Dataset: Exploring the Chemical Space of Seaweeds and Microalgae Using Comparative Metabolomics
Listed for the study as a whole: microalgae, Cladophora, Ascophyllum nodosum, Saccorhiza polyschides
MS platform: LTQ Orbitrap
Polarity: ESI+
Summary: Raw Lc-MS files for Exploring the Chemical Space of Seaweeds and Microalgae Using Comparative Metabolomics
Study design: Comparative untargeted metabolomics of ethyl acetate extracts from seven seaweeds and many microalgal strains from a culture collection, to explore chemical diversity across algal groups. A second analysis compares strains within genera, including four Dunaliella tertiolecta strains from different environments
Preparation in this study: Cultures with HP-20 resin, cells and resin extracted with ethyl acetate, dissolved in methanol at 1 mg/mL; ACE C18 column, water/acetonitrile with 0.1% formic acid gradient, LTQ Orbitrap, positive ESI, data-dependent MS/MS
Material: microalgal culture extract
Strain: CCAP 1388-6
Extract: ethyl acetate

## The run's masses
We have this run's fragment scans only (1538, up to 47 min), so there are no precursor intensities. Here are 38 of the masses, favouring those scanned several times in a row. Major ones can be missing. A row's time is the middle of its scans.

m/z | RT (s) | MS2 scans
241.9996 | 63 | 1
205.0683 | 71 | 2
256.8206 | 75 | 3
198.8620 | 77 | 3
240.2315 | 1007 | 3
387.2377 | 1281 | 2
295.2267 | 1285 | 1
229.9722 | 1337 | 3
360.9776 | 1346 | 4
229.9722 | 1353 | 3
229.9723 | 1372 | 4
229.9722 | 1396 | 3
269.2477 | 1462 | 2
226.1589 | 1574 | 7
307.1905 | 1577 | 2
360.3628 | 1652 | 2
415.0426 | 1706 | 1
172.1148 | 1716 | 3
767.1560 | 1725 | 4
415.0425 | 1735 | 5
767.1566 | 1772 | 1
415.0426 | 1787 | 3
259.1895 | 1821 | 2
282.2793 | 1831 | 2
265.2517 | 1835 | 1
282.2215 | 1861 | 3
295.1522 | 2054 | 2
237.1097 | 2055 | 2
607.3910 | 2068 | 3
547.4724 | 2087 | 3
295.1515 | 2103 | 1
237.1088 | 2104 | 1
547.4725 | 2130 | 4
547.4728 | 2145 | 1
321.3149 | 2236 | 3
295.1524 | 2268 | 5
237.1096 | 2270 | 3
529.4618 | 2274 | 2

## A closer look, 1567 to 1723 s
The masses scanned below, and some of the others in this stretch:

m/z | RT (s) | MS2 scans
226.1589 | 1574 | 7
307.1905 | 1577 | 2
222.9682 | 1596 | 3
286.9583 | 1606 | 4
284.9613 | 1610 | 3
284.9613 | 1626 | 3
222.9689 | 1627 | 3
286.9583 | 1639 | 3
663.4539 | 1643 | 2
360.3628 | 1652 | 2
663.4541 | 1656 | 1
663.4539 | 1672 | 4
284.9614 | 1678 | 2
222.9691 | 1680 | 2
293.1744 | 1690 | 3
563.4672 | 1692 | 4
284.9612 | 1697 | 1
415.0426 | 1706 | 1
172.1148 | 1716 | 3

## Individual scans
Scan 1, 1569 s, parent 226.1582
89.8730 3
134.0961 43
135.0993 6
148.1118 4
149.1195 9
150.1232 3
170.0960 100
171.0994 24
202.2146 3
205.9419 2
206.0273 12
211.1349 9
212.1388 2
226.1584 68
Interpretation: Tentative composition C16H20N+. This scan alone may not settle the call. Confidence 0.54.
Assigned peaks: 226.1584 = precursor; 170.0960 = C12H12N+ (loss of C4H8); 134.0961 = C9H12N+ (loss of C7H8)

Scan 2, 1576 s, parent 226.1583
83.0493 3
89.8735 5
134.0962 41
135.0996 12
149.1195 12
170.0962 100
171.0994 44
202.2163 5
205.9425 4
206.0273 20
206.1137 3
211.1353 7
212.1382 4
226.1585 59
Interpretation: The ion is C16H20N+. This scan alone may not settle the call. Confidence 0.97.
Assigned peaks: 226.1585 = precursor; 170.0962 = C12H12N+ (loss of C4H8); 149.1195 = C10H15N+•; 134.0962 = C9H12N+ (loss of C7H8)

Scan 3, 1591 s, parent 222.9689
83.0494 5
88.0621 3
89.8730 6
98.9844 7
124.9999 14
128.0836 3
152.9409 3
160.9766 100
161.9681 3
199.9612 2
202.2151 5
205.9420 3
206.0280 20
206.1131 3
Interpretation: The ion is C4H10Cl2O4P+. May be an in-source fragment.

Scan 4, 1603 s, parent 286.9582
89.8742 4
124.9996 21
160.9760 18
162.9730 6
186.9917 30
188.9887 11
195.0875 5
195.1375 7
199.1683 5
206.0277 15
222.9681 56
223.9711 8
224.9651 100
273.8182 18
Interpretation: Tentative composition C6H13Cl3O4P+. What was isolated is the M+2 isotope of that ion.

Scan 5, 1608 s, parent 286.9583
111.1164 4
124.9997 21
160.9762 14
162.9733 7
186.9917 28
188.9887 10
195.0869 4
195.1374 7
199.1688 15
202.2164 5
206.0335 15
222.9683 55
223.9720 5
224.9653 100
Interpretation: Tentative composition C6H13Cl3O4P+. What was isolated is the M+2 isotope of that ion.

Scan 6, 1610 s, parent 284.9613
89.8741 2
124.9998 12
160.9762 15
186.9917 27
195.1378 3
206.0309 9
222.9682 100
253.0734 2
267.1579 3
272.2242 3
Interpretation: Tentatively Tris(2-chloroethyl) phosphate, O=P(OCCCl)(OCCCl)OCCCl or a related isomer (C6H12Cl3O4P, [M+H]+). Confidence 0.54.
Candidates for C6H12Cl3O4P [M+H]+, with the chance of each: Tris(2-chloroethyl) phosphate, O=P(OCCCl)(OCCCl)OCCCl 0.42; something else 0.58

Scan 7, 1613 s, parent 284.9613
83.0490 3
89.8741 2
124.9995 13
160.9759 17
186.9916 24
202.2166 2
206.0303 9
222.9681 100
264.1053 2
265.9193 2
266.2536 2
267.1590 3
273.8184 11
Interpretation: Tentative composition C6H13Cl3O4P+. This spectrum alone may not be enough to confirm it. Confidence 0.82.
Candidates for C6H12Cl3O4P [M+H]+, with the chance of each: Tris(2-chloroethyl) phosphate, O=P(OCCCl)(OCCCl)OCCCl 0.51; something else 0.49

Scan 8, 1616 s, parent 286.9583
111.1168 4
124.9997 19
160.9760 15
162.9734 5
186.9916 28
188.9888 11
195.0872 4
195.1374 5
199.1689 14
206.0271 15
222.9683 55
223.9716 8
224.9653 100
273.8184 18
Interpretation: Likely inorganic or metal-containing ion. Confidence 0.80.

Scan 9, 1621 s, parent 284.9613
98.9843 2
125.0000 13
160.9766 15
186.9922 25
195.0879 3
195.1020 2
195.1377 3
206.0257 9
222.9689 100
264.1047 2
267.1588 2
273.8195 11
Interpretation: Tentatively Tris(2-chloroethyl) phosphate, O=P(OCCCl)(OCCCl)OCCCl or a related isomer (C6H12Cl3O4P, [M+H]+). Confidence 0.54.
Candidates for C6H12Cl3O4P [M+H]+, with the chance of each: Tris(2-chloroethyl) phosphate, O=P(OCCCl)(OCCCl)OCCCl 0.42; something else 0.58

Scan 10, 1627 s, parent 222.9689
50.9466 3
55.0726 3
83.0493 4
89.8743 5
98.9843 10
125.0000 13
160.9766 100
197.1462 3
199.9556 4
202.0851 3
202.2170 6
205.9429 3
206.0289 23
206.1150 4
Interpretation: The ion is C4H10Cl2O4P+. May be an in-source fragment.

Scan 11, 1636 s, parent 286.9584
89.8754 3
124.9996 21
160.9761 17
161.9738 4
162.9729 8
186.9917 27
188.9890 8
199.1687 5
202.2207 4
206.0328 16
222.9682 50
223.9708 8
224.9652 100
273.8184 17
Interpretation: Likely inorganic or metal-containing ion. Confidence 0.80.

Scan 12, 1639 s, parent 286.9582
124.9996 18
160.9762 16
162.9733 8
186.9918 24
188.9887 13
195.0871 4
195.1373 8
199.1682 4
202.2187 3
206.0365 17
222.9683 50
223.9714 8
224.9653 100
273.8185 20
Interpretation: Likely inorganic or metal-containing ion. Confidence 0.80.

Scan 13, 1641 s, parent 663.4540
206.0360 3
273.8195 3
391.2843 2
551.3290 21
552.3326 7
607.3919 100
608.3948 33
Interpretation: [M+H]+ of C42H63O4P; probably Tris(2,4-di-tert-butylphenyl)phosphate, CC(C)(C)c1ccc(OP(=O)(Oc2ccc(C(C)(C)C)cc2C(C)(C)C)Oc2ccc(C(C)(C)C)cc2C(C)(C)C)c(C(C)(C)C)c1 or a near isomer. Confidence 0.75.
Assigned peaks: 607.3919 = C38H56O4P+ (loss of C4H8); 551.3290 = C34H48O4P+
Candidates for C42H63O4P [M+H]+, with the chance of each: Tris(2,4-di-tert-butylphenyl)phosphate, CC(C)(C)c1ccc(OP(=O)(Oc2ccc(C(C)(C)C)cc2C(C)(C)C)Oc2ccc(C(C)(C)C)cc2C(C)(C)C)c(C(C)(C)C)c1 0.37; something else 0.63

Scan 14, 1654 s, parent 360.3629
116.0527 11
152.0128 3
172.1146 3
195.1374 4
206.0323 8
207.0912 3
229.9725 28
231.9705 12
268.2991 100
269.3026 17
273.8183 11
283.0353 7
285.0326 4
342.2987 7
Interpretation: [M]+ of C25H46N; probably Cetalkonium, CCCCCCCCCCCCCCCC[N+](C)(C)Cc1ccccc1 or a near isomer. Confidence 0.81.
Assigned peaks: 268.2991 = C18H38N+ (loss of C7H8)

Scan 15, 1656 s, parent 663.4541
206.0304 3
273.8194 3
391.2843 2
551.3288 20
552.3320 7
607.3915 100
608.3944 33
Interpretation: [M+H]+ of C42H63O4P; probably Tris(2,4-di-tert-butylphenyl)phosphate, CC(C)(C)c1ccc(OP(=O)(Oc2ccc(C(C)(C)C)cc2C(C)(C)C)Oc2ccc(C(C)(C)C)cc2C(C)(C)C)c(C(C)(C)C)c1 or a near isomer. Confidence 0.75. Class: Organic phosphoric acids and derivatives.
Assigned peaks: 607.3915 = C38H56O4P+ (loss of C4H8); 551.3288 = C34H48O4P+
Candidates for C42H63O4P [M+H]+, with the chance of each: Tris(2,4-di-tert-butylphenyl)phosphate, CC(C)(C)c1ccc(OP(=O)(Oc2ccc(C(C)(C)C)cc2C(C)(C)C)Oc2ccc(C(C)(C)C)cc2C(C)(C)C)c(C(C)(C)C)c1 0.37; something else 0.63

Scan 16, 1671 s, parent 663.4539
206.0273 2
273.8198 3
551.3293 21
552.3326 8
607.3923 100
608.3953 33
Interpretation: [M+H]+ of C42H63O4P; probably Tris(2,4-di-tert-butylphenyl)phosphate, CC(C)(C)c1ccc(OP(=O)(Oc2ccc(C(C)(C)C)cc2C(C)(C)C)Oc2ccc(C(C)(C)C)cc2C(C)(C)C)c(C(C)(C)C)c1 or a near isomer. Confidence 0.75. Class: Organic phosphoric acids and derivatives.
Assigned peaks: 607.3923 = C38H56O4P+ (loss of C4H8); 551.3293 = C34H48O4P+
Candidates for C42H63O4P [M+H]+, with the chance of each: Tris(2,4-di-tert-butylphenyl)phosphate, CC(C)(C)c1ccc(OP(=O)(Oc2ccc(C(C)(C)C)cc2C(C)(C)C)Oc2ccc(C(C)(C)C)cc2C(C)(C)C)c(C(C)(C)C)c1 0.37; something else 0.63

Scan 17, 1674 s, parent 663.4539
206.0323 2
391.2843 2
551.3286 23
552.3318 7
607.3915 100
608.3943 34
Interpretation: [M+H]+ of C42H63O4P; probably Tris(2,4-di-tert-butylphenyl)phosphate, CC(C)(C)c1ccc(OP(=O)(Oc2ccc(C(C)(C)C)cc2C(C)(C)C)Oc2ccc(C(C)(C)C)cc2C(C)(C)C)c(C(C)(C)C)c1 or a near isomer. Confidence 0.81.
Assigned peaks: 607.3915 = C38H56O4P+ (loss of C4H8); 551.3286 = C34H48O4P+
Candidates for C42H63O4P [M+H]+, with the chance of each: Tris(2,4-di-tert-butylphenyl)phosphate, CC(C)(C)c1ccc(OP(=O)(Oc2ccc(C(C)(C)C)cc2C(C)(C)C)Oc2ccc(C(C)(C)C)cc2C(C)(C)C)c(C(C)(C)C)c1 0.43; something else 0.57

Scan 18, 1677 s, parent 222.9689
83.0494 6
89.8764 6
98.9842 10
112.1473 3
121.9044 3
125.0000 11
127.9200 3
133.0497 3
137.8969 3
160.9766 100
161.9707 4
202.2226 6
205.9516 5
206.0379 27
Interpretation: The ion is C4H10Cl2O4P+. May be an in-source fragment.

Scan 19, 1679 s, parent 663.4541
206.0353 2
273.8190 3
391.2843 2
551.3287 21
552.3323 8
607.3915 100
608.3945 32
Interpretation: [M+H]+ of C42H63O4P; probably Tris(2,4-di-tert-butylphenyl)phosphate, CC(C)(C)c1ccc(OP(=O)(Oc2ccc(C(C)(C)C)cc2C(C)(C)C)Oc2ccc(C(C)(C)C)cc2C(C)(C)C)c(C(C)(C)C)c1 or a near isomer. Confidence 0.75. Class: Organic phosphoric acids and derivatives.
Assigned peaks: 607.3915 = C38H56O4P+ (loss of C4H8); 551.3287 = C34H48O4P+
Candidates for C42H63O4P [M+H]+, with the chance of each: Tris(2,4-di-tert-butylphenyl)phosphate, CC(C)(C)c1ccc(OP(=O)(Oc2ccc(C(C)(C)C)cc2C(C)(C)C)Oc2ccc(C(C)(C)C)cc2C(C)(C)C)c(C(C)(C)C)c1 0.37; something else 0.63

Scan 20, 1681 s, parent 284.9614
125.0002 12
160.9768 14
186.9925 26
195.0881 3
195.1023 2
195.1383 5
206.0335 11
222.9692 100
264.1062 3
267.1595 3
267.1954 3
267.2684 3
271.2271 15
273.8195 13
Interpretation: Formula: undetermined. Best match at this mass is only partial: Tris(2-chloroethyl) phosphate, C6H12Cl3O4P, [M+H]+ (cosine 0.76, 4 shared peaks).

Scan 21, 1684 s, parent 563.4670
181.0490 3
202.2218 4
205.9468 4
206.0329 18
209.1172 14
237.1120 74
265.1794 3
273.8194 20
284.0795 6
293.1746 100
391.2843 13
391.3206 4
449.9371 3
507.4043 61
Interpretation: Tentative composition C35H63O5+. Confidence 0.57.
Assigned peaks: 507.4043 = C31H55O5+ (loss of C4H8); 391.3206 = C25H43O3+; 391.2843 = C24H39O4+; 293.1746 = C17H25O4+; 237.1120 = C13H17O4+; 209.1172 = C12H17O3+

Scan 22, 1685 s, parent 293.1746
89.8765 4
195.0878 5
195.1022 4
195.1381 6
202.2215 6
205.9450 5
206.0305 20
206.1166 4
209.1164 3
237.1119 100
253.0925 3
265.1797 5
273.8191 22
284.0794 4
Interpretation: Tentative composition C17H25O4+. Confidence 0.59.
Assigned peaks: 265.1797 = C16H25O3+ (loss of CO); 237.1119 = C13H17O4+ (loss of C4H8); 195.1381 = C12H19O2+ (loss of C5H6O2)

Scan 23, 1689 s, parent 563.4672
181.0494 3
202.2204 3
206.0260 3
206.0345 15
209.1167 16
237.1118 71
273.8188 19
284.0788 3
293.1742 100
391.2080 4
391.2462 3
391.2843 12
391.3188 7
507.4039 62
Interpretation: Tentative composition C35H63O5+. Confidence 0.57.
Assigned peaks: 507.4039 = C31H55O5+ (loss of C4H8); 391.2843 = C24H39O4+; 293.1742 = C17H25O4+; 237.1118 = C13H17O4+; 209.1167 = C12H17O3+

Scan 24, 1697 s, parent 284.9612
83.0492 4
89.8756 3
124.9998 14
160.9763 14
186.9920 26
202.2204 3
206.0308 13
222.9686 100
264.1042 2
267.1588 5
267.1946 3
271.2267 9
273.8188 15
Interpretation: Tentatively Tris(2-chloroethyl) phosphate, O=P(OCCCl)(OCCCl)OCCCl or a related isomer (C6H12Cl3O4P, [M+H]+). Confidence 0.54.
Candidates for C6H12Cl3O4P [M+H]+, with the chance of each: Tris(2-chloroethyl) phosphate, O=P(OCCCl)(OCCCl)OCCCl 0.41; something else 0.59

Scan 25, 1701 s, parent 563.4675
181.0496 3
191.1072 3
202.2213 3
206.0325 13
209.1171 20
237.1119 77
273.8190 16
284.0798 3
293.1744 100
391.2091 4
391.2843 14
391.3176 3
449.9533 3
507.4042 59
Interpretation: Tentative composition C35H63O5+. Confidence 0.57.
Assigned peaks: 507.4042 = C31H55O5+ (loss of C4H8); 391.2843 = C24H39O4+; 293.1744 = C17H25O4+; 237.1119 = C13H17O4+; 209.1171 = C12H17O3+

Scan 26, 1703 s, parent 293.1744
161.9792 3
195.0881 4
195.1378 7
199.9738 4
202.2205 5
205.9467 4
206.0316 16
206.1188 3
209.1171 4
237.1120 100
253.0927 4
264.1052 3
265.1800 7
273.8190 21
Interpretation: Tentative composition C17H25O4+. Confidence 0.57.
Assigned peaks: 265.1800 = C16H25O3+ (loss of CO); 237.1120 = C13H17O4+ (loss of C4H8); 209.1171 = C12H17O3+ (loss of C5H8O); 195.1378 = C12H19O2+ (loss of C5H6O2)

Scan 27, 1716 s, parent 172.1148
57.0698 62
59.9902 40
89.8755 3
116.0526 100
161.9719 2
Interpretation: C9H18NS+; most likely C9H17NS as [M+H]+. No structure assigned. Confidence 0.79.
Assigned peaks: 116.0526 = C5H10NS+ (loss of C4H8); 59.9902 = CH2NS+; 57.0698 = C4H9+
Candidates for C9H17NS [M+H]+, with the chance of each: CC1=NC(CC(C)C)SC1C 0.13; something else 0.87

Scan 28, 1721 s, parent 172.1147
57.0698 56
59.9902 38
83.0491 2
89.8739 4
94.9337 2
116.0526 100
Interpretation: C9H18NS+; most likely C9H17NS as [M+H]+. No structure assigned. Confidence 0.79.
Assigned peaks: 116.0526 = C5H10NS+ (loss of C4H8); 59.9902 = CH2NS+; 57.0698 = C4H9+
Candidates for C9H17NS [M+H]+, with the chance of each: CC1=NC(CC(C)C)SC1C 0.13; something else 0.87

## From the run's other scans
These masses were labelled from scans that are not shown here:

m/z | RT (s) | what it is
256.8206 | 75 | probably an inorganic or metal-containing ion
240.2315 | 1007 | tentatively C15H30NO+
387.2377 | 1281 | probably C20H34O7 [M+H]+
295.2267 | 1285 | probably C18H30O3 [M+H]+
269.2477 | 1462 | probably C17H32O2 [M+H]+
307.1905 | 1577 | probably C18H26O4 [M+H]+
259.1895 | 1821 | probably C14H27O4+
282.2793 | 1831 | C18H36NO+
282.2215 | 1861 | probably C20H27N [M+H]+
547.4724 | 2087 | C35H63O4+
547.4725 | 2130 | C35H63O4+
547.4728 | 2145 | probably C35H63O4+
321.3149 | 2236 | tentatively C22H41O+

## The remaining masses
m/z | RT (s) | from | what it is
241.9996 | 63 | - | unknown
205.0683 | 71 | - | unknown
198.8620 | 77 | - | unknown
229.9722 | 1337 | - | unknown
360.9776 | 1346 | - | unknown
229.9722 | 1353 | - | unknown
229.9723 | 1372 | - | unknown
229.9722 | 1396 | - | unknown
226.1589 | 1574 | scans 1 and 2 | tentatively C16H20N+
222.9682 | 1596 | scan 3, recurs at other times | probably C4H10Cl2O4P+ (perhaps background, or a peak's tail)
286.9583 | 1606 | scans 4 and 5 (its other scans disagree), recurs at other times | perhaps an isotope peak of C6H13Cl3O4P+ (perhaps background, or a peak's tail)
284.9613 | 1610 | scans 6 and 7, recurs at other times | tentatively Tris(2-chloroethyl) phosphate or an isomer, C6H12Cl3O4P [M+H]+, usually a lab contaminant (perhaps background, or a peak's tail)
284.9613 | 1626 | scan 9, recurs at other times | tentatively Tris(2-chloroethyl) phosphate or an isomer, C6H12Cl3O4P [M+H]+, usually a lab contaminant (perhaps background, or a peak's tail)
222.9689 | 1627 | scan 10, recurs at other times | probably C4H10Cl2O4P+ (perhaps background, or a peak's tail)
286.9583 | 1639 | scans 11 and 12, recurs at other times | probably an inorganic or metal-containing ion (perhaps background, or a peak's tail)
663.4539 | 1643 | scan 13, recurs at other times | likely Tris(2,4-di-tert-butylphenyl)phosphate or an isomer, C42H63O4P [M+H]+, usually a lab contaminant (perhaps background, or a peak's tail)
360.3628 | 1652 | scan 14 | likely Cetalkonium or an isomer, C25H46N [M]+, usually a lab contaminant
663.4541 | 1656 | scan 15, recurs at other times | likely Tris(2,4-di-tert-butylphenyl)phosphate or an isomer, C42H63O4P [M+H]+, usually a lab contaminant (perhaps background, or a peak's tail)
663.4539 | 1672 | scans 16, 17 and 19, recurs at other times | likely Tris(2,4-di-tert-butylphenyl)phosphate or an isomer, C42H63O4P [M+H]+, usually a lab contaminant (perhaps background, or a peak's tail)
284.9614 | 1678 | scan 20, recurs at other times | unknown (perhaps background, or a peak's tail)
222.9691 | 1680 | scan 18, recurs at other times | probably C4H10Cl2O4P+ (perhaps background, or a peak's tail)
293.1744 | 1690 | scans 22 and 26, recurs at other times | tentatively C17H25O4+ (perhaps background, or a peak's tail)
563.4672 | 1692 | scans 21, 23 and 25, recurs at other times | tentatively C35H63O5+ (perhaps background, or a peak's tail)
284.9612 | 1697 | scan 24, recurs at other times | tentatively Tris(2-chloroethyl) phosphate or an isomer, C6H12Cl3O4P [M+H]+, usually a lab contaminant (perhaps background, or a peak's tail)
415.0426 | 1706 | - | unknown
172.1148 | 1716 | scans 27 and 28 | probably C9H17NS [M+H]+
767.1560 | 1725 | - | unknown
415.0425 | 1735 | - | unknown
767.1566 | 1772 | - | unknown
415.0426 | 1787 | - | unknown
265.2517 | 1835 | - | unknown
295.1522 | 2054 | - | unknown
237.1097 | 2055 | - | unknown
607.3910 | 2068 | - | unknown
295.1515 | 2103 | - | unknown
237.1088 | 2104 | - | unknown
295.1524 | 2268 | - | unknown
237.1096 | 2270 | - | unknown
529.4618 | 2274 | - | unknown